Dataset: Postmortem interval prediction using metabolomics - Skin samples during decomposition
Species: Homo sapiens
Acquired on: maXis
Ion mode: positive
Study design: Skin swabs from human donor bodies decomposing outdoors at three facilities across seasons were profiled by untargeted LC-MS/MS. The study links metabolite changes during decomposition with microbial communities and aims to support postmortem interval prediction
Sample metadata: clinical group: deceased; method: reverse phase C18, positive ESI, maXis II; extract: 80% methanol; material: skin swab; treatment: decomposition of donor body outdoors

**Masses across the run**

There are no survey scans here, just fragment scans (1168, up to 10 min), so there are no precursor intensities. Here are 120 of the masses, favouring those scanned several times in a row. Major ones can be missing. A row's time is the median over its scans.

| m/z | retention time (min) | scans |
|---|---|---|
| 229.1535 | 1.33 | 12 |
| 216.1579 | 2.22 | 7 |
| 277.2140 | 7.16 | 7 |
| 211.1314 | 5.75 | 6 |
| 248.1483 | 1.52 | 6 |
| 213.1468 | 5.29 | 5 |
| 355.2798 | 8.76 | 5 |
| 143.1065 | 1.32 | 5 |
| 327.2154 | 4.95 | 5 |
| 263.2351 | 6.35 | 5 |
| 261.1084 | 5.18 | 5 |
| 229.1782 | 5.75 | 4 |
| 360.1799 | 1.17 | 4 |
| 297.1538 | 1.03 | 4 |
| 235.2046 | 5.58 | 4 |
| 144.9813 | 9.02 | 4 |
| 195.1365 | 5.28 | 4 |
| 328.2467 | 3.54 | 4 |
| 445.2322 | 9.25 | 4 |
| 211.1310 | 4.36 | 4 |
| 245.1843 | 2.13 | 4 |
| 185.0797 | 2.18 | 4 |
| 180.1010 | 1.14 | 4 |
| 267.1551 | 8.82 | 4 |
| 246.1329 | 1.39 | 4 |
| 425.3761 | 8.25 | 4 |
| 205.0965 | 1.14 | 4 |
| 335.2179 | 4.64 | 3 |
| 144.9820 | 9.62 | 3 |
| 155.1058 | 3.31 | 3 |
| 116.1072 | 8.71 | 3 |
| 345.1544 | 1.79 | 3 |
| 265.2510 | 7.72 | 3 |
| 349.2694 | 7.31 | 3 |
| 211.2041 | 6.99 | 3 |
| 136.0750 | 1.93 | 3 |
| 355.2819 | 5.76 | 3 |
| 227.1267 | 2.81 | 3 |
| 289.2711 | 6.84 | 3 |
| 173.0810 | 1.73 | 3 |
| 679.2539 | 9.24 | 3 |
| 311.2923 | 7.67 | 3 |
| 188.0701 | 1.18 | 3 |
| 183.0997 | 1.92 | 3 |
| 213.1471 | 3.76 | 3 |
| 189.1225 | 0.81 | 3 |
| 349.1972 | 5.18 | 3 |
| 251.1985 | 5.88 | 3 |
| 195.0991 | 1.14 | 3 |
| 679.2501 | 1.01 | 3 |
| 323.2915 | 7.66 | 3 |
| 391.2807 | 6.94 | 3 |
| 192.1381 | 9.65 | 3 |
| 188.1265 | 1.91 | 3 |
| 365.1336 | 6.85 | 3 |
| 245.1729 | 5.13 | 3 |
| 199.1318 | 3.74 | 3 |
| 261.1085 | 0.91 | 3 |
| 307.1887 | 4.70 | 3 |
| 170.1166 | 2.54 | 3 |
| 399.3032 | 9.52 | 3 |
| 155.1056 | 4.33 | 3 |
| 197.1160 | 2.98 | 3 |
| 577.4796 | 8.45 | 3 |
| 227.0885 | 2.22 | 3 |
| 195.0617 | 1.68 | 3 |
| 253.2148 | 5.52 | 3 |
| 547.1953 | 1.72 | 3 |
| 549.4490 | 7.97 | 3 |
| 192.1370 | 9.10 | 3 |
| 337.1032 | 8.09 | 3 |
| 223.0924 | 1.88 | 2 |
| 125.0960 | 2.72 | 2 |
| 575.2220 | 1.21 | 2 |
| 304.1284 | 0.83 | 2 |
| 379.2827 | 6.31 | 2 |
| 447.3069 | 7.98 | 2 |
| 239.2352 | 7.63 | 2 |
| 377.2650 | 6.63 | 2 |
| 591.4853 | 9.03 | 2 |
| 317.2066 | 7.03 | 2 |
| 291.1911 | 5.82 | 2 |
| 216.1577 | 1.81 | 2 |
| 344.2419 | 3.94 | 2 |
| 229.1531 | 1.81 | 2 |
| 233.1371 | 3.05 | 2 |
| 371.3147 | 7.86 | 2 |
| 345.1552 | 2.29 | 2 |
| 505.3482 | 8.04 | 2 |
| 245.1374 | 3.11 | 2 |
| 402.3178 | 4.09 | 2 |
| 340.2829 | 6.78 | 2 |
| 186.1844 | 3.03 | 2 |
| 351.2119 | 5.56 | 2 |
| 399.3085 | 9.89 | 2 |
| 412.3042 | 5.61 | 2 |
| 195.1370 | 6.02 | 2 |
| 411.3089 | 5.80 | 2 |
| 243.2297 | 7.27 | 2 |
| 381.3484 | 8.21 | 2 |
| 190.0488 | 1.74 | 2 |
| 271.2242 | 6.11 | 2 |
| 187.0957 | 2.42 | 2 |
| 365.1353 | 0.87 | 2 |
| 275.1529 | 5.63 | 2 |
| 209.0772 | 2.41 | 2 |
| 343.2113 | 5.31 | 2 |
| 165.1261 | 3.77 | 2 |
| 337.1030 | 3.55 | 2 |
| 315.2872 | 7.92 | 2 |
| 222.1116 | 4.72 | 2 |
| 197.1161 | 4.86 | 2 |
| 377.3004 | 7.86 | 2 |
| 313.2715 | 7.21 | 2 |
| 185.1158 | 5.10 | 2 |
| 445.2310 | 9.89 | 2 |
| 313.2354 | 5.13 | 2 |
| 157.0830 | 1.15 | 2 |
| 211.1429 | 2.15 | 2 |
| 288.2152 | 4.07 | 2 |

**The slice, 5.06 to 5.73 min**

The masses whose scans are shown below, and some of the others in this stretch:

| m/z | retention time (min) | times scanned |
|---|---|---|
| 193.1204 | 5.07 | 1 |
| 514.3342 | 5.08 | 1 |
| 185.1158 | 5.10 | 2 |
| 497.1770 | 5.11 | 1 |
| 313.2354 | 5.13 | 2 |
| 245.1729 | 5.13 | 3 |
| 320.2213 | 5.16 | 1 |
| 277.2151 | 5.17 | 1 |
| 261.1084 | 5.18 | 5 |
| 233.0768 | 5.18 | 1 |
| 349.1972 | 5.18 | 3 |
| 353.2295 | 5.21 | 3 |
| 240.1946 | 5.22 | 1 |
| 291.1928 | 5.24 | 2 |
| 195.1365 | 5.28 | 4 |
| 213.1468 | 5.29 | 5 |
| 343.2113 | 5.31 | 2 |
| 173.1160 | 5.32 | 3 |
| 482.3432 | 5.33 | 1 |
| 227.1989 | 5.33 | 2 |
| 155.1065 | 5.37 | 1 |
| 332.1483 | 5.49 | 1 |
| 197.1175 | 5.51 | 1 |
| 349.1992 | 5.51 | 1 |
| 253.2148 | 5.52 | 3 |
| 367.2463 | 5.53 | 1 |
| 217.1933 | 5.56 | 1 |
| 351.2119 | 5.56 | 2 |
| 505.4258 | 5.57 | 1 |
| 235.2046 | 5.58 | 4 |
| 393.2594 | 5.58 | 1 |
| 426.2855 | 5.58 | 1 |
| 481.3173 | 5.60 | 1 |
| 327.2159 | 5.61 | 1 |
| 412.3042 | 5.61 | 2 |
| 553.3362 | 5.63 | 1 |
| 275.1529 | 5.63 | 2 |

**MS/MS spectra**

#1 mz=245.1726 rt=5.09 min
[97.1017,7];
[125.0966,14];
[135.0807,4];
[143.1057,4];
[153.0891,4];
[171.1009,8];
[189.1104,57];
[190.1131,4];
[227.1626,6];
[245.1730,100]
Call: Ion C13H25O4+, likely [M+H]+ of C13H24O4; structure open.
Annotated peaks: 97.1017 = C7H13+ loss of C6H12O4; 125.0966 = C8H13O+ loss of C5H12O3; 143.1057 = C8H15O2+ loss of C5H10O2; 171.1009 = C9H15O3+ loss of C4H10O; 189.1104 = C9H17O4+ loss of C4H8; 227.1626 = C13H23O3+ loss of H2O; 245.1730 = C13H25O4+ precursor

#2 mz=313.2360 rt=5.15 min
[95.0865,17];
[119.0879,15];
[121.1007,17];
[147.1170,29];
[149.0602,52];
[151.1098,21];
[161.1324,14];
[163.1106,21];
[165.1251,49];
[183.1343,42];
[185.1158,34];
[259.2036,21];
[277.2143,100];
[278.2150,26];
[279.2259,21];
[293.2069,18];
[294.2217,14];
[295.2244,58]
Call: Ion formula C18H33O4+; adduct and structure open.
Annotated peaks: 95.0865 = C7H11+; 121.1007 = C9H13+ loss of C9H20O4; 147.1170 = C11H15+; 149.0602 = C9H9O2+; 161.1324 = C12H17+; 163.1106 = C11H15O+; 185.1158 = C10H17O3+ loss of C8H16O; 259.2036 = C18H27O+ loss of 3 H2O; 277.2143 = C18H29O2+ loss of 2 H2O; 295.2244 = C18H31O3+ loss of H2O

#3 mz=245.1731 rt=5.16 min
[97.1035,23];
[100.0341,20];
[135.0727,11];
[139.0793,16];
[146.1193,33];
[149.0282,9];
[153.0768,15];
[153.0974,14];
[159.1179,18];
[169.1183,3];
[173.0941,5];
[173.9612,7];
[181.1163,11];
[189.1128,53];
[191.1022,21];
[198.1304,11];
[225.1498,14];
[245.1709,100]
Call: Neutral losses: C4H8 to 189.1128.

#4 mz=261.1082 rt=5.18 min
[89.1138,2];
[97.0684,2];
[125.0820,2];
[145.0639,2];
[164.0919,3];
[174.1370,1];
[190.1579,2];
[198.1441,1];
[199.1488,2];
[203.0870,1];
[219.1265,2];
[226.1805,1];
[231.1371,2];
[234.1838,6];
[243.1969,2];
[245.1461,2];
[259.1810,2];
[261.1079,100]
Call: Best ion formula, uncertain: C13H18NaO4+. Another ion of the same compound would help confirm this.

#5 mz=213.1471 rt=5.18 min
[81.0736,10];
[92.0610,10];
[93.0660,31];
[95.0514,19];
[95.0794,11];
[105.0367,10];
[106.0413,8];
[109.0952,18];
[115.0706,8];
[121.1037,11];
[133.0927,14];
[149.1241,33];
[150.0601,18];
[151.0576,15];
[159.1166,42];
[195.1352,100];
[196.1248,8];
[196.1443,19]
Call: Ion formula C12H21O3+; adduct and structure open. A better scan would help confirm this.

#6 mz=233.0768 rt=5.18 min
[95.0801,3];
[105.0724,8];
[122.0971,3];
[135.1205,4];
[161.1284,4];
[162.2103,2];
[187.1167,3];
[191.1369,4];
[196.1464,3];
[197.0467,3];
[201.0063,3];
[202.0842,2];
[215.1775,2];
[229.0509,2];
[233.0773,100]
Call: Best ion formula, uncertain: C11H14NaO4+. Another ion of the same compound would help confirm this.

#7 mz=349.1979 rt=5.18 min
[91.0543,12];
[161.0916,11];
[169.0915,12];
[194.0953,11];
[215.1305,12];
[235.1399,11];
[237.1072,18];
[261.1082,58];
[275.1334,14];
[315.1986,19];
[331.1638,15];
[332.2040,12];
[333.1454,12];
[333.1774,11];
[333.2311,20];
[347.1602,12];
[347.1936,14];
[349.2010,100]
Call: Best ion formula, uncertain: C20H29O5+. A better scan would help confirm this. Much of the strong signal is not assigned to this ion.

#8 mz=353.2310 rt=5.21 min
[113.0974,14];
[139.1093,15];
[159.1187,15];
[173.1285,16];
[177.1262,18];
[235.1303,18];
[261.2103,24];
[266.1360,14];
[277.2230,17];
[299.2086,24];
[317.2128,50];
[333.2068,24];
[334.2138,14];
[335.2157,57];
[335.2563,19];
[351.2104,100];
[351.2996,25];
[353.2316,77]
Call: Best ion formula, uncertain: C20H33O5+. Much of the strong signal is not assigned to this ion.

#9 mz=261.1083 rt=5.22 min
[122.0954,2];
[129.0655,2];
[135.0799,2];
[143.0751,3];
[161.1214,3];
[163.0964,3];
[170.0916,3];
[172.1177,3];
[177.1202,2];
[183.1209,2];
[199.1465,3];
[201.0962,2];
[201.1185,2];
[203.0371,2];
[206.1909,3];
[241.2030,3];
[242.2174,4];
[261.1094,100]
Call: Best ion formula, uncertain: C13H18NaO4+. Another ion of the same compound would help confirm this.

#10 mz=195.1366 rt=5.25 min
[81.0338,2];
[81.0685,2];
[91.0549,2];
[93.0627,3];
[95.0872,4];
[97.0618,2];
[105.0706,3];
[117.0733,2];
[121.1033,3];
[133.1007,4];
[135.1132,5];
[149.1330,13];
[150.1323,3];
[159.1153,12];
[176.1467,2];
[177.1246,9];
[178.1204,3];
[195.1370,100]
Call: Ion formula C12H19O2+; adduct and structure open.
Annotated peaks: 81.0338 = C5H5O+ loss of C7H14O; 81.0685 = C6H9+ loss of C6H10O2; 91.0549 = C7H7+ loss of C5H12O2; 95.0872 = C7H11+ loss of C5H8O2; 105.0706 = C8H9+ loss of C4H10O2; 133.1007 = C10H13+ loss of C2H6O2; 149.1330 = C11H17+ loss of CH2O2; 159.1153 = C12H15+ loss of 2 H2O; 195.1370 = C12H19O2+ precursor
Possible structures for C12H18O2 [M+H]+ (probability): Sedanolide, CCCCC1OC(=O)C2=CCCCC21 0.23; Cnidilide, CCCCC1OC(=O)C2C=CCCC12 0.11; 5-[(1E,5Z)-octa-1,5-dienyl]oxolan-2-one, CCC=CCCC=CC1CCC(=O)O1 0.07; 8-[(Z)-pent-2-enyl]-2-oxabicyclo[3.2.1]octan-3-one, CCC=CCC1C2CCC1OC(=O)C2 0.04; not listed 0.55

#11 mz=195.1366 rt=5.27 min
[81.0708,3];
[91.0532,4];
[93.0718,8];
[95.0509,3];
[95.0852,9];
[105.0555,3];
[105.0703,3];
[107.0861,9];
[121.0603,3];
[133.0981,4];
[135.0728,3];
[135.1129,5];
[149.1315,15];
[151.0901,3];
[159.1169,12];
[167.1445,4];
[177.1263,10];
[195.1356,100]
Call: Neutral losses: H2O to 177.1263, 2 H2O to 159.1169, CH2O2 to 149.1315. Low-mass fragments fit 107.0861 C8H11+, 105.0703 C8H9+.

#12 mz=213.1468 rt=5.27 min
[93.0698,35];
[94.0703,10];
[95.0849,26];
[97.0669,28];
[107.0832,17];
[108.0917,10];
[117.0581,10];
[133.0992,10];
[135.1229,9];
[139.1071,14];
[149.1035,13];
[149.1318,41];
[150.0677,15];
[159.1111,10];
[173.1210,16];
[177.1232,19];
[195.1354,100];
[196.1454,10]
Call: Best ion formula, uncertain: C12H21O3+.

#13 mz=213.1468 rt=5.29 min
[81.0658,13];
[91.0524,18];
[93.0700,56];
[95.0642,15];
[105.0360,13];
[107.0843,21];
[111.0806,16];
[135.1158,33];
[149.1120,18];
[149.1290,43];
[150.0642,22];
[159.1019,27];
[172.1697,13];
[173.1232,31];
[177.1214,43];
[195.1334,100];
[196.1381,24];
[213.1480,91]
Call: Best ion formula, uncertain: C12H21O3+.

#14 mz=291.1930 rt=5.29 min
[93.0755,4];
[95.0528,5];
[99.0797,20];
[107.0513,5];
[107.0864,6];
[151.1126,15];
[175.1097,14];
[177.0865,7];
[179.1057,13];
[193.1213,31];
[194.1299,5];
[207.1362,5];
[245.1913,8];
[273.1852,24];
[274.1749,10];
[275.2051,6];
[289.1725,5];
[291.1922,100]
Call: Best ion formula, uncertain: C18H27O3+.
Annotated peaks: 99.0797 = C6H11O+ loss of C12H16O2; 107.0864 = C8H11+ loss of C10H16O3; 151.1126 = C10H15O+ loss of C8H12O2; 179.1057 = C11H15O2+ loss of C7H12O; 193.1213 = C12H17O2+ loss of C6H10O; 207.1362 = C13H19O2+ loss of C5H8O; 245.1913 = C17H25O+ loss of CH2O2; 273.1852 = C18H25O2+ loss of H2O; 291.1922 = C18H27O3+ precursor

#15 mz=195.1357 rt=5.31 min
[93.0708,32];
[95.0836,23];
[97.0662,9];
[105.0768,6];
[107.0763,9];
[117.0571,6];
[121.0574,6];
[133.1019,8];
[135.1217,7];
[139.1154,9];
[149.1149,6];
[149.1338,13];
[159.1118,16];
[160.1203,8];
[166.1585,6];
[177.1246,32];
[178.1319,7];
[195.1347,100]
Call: Neutral losses: H2O to 177.1246.

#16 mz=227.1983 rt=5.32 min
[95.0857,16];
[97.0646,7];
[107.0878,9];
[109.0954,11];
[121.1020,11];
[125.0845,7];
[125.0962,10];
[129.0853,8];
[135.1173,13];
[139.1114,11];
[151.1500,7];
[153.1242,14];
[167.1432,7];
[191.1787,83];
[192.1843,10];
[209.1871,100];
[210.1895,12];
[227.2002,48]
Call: Ion formula C14H27O2+; adduct and structure open. A better scan would help confirm this.

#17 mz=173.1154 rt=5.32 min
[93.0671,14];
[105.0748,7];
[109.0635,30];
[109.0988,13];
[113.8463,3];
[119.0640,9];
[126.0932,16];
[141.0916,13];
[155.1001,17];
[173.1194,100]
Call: Best ion formula, uncertain: C9H17O3+. A better scan would help confirm this.

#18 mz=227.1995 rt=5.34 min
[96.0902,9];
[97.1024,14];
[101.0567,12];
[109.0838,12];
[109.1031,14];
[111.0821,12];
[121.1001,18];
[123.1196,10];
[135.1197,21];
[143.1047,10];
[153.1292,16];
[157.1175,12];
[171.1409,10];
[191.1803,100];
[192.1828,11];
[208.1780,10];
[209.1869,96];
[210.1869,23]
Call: Ion formula C14H27O2+; adduct and structure open. A better scan would help confirm this.

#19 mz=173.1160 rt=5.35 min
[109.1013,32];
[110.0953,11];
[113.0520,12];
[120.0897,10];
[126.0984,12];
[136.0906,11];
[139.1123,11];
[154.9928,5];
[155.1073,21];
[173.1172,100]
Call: Ion C9H17O3+, likely [M+H]+ of C9H16O3; structure open.

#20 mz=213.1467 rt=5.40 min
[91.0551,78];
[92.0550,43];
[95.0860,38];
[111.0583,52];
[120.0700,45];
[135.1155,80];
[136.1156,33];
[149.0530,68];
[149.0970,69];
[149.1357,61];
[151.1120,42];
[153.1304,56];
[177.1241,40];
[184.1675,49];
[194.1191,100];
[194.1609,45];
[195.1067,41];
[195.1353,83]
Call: Best ion formula, uncertain: C12H21O3+.

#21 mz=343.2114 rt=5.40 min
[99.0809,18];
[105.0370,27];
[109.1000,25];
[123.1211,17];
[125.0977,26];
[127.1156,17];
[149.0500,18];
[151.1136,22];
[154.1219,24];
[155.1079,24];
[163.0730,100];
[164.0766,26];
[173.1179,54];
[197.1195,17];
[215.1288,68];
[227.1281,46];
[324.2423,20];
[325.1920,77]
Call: Low-mass fragments fit 151.1136 C10H15O+, 125.0977 C8H13O+.

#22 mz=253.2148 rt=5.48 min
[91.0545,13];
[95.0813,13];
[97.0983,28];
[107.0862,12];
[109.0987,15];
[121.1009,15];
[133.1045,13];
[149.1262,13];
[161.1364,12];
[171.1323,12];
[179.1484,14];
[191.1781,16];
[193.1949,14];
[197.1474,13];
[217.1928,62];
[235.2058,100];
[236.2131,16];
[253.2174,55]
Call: Ion formula C16H29O2+; adduct and structure open.
Annotated peaks: 91.0545 = C7H7+; 107.0862 = C8H11+ loss of C8H18O2; 121.1009 = C9H13+ loss of C7H16O2; 191.1781 = C14H23+ loss of C2H6O2; 193.1949 = C14H25+ loss of C2H4O2; 217.1928 = C16H25+ loss of 2 H2O; 235.2058 = C16H27O+ loss of H2O; 253.2174 = C16H29O2+ precursor

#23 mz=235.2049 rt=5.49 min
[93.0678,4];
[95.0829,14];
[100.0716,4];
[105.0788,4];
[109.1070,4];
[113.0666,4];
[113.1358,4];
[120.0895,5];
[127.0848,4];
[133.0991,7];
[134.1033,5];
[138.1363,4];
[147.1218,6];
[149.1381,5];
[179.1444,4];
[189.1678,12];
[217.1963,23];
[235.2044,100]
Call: Ion formula C16H27O+; adduct and structure open.

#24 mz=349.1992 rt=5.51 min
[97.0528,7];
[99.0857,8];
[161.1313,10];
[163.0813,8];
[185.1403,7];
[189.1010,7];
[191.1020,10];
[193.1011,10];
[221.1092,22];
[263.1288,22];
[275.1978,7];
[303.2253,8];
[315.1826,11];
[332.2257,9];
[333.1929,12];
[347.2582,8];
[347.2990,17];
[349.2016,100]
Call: Best ion formula, uncertain: C18H30NaO5+. Another ion of the same compound would help confirm this.

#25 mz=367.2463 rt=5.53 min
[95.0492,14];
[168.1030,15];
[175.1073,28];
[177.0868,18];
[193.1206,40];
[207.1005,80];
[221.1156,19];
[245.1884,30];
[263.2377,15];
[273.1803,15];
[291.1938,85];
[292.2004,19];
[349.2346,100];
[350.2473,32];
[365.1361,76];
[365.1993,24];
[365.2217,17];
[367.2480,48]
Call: Best ion formula, uncertain: C21H35O5+.
Annotated peaks: 95.0492 = C6H7O+; 193.1206 = C12H17O2+ loss of C9H18O3; 207.1005 = C12H15O3+ loss of C9H20O2; 221.1156 = C13H17O3+ loss of C8H18O2; 245.1884 = C17H25O+ loss of C4H10O4; 263.2377 = C18H31O+ loss of C3H4O4; 291.1938 = C18H27O3+ loss of C3H8O2; 349.2346 = C21H33O4+ loss of H2O; 367.2480 = C21H35O5+ precursor

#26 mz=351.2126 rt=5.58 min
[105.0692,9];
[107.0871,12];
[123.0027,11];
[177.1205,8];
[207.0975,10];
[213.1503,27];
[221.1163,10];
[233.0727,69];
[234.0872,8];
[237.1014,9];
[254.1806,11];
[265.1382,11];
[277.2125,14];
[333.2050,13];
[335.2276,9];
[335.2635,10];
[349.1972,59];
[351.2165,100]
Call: Best ion formula, uncertain: C20H31O5+. A better scan would help confirm this. Much of the strong signal is not assigned to this ion.

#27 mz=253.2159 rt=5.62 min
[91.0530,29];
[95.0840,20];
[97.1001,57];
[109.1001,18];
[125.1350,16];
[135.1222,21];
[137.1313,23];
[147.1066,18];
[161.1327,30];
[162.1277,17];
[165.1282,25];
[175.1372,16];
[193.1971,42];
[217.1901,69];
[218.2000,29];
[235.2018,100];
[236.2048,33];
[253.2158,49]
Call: Best ion formula, uncertain: C16H29O2+.

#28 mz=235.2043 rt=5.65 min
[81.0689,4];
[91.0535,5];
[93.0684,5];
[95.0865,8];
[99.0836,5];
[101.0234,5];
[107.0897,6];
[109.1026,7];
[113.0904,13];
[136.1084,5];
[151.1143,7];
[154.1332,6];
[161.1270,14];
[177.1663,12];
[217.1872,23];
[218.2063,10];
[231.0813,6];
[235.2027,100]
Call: Low-mass fragments fit 95.0865 C7H11+.

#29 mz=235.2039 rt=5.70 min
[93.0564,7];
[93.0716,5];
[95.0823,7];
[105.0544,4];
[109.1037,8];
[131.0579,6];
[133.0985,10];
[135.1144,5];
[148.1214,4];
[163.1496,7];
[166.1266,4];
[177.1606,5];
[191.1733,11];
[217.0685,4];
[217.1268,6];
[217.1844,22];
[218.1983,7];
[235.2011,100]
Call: Low-mass fragments fit 163.1496 C12H19+, 105.0544 C4H9O3+.

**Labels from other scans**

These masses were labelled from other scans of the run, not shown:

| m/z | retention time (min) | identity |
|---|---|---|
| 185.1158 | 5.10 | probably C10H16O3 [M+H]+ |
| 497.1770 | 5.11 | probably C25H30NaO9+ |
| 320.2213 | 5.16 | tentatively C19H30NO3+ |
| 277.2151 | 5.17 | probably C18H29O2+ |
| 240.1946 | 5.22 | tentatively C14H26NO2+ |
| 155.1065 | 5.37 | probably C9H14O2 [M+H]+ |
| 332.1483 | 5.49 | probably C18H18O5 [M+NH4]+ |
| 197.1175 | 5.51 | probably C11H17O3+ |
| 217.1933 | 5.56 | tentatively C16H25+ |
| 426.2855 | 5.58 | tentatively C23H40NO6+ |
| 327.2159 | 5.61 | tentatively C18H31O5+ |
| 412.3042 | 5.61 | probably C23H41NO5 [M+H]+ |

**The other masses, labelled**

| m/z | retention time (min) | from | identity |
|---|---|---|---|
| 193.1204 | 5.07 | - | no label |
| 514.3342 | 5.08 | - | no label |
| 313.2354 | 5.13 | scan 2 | C18H33O4+ |
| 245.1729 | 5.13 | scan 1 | probably C13H24O4 [M+H]+ |
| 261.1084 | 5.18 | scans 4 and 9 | tentatively C13H18NaO4+ |
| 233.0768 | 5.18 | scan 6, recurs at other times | tentatively C11H14NaO4+ (perhaps background, or a peak's tail) |
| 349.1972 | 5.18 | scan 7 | tentatively C20H29O5+ (the spectrum may be mixed) |
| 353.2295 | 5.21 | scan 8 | tentatively C20H33O5+ (the spectrum may be mixed) |
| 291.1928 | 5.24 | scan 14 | tentatively C18H27O3+ |
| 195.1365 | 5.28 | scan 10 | C12H19O2+ |
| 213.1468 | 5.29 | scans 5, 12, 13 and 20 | probably C12H21O3+ |
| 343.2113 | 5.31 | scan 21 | no label |
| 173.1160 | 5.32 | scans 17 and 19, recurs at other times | probably C9H16O3 [M+H]+ (perhaps background, or a peak's tail) |
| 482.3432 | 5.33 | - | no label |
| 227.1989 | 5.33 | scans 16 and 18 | probably C14H27O2+ |
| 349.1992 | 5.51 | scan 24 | tentatively C18H30NaO5+ |
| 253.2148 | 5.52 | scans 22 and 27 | C16H29O2+ |
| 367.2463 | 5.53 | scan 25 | tentatively C21H35O5+ |
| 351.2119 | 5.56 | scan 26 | tentatively C20H31O5+ (the spectrum may be mixed) |
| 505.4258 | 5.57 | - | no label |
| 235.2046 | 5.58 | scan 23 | probably C16H27O+ |
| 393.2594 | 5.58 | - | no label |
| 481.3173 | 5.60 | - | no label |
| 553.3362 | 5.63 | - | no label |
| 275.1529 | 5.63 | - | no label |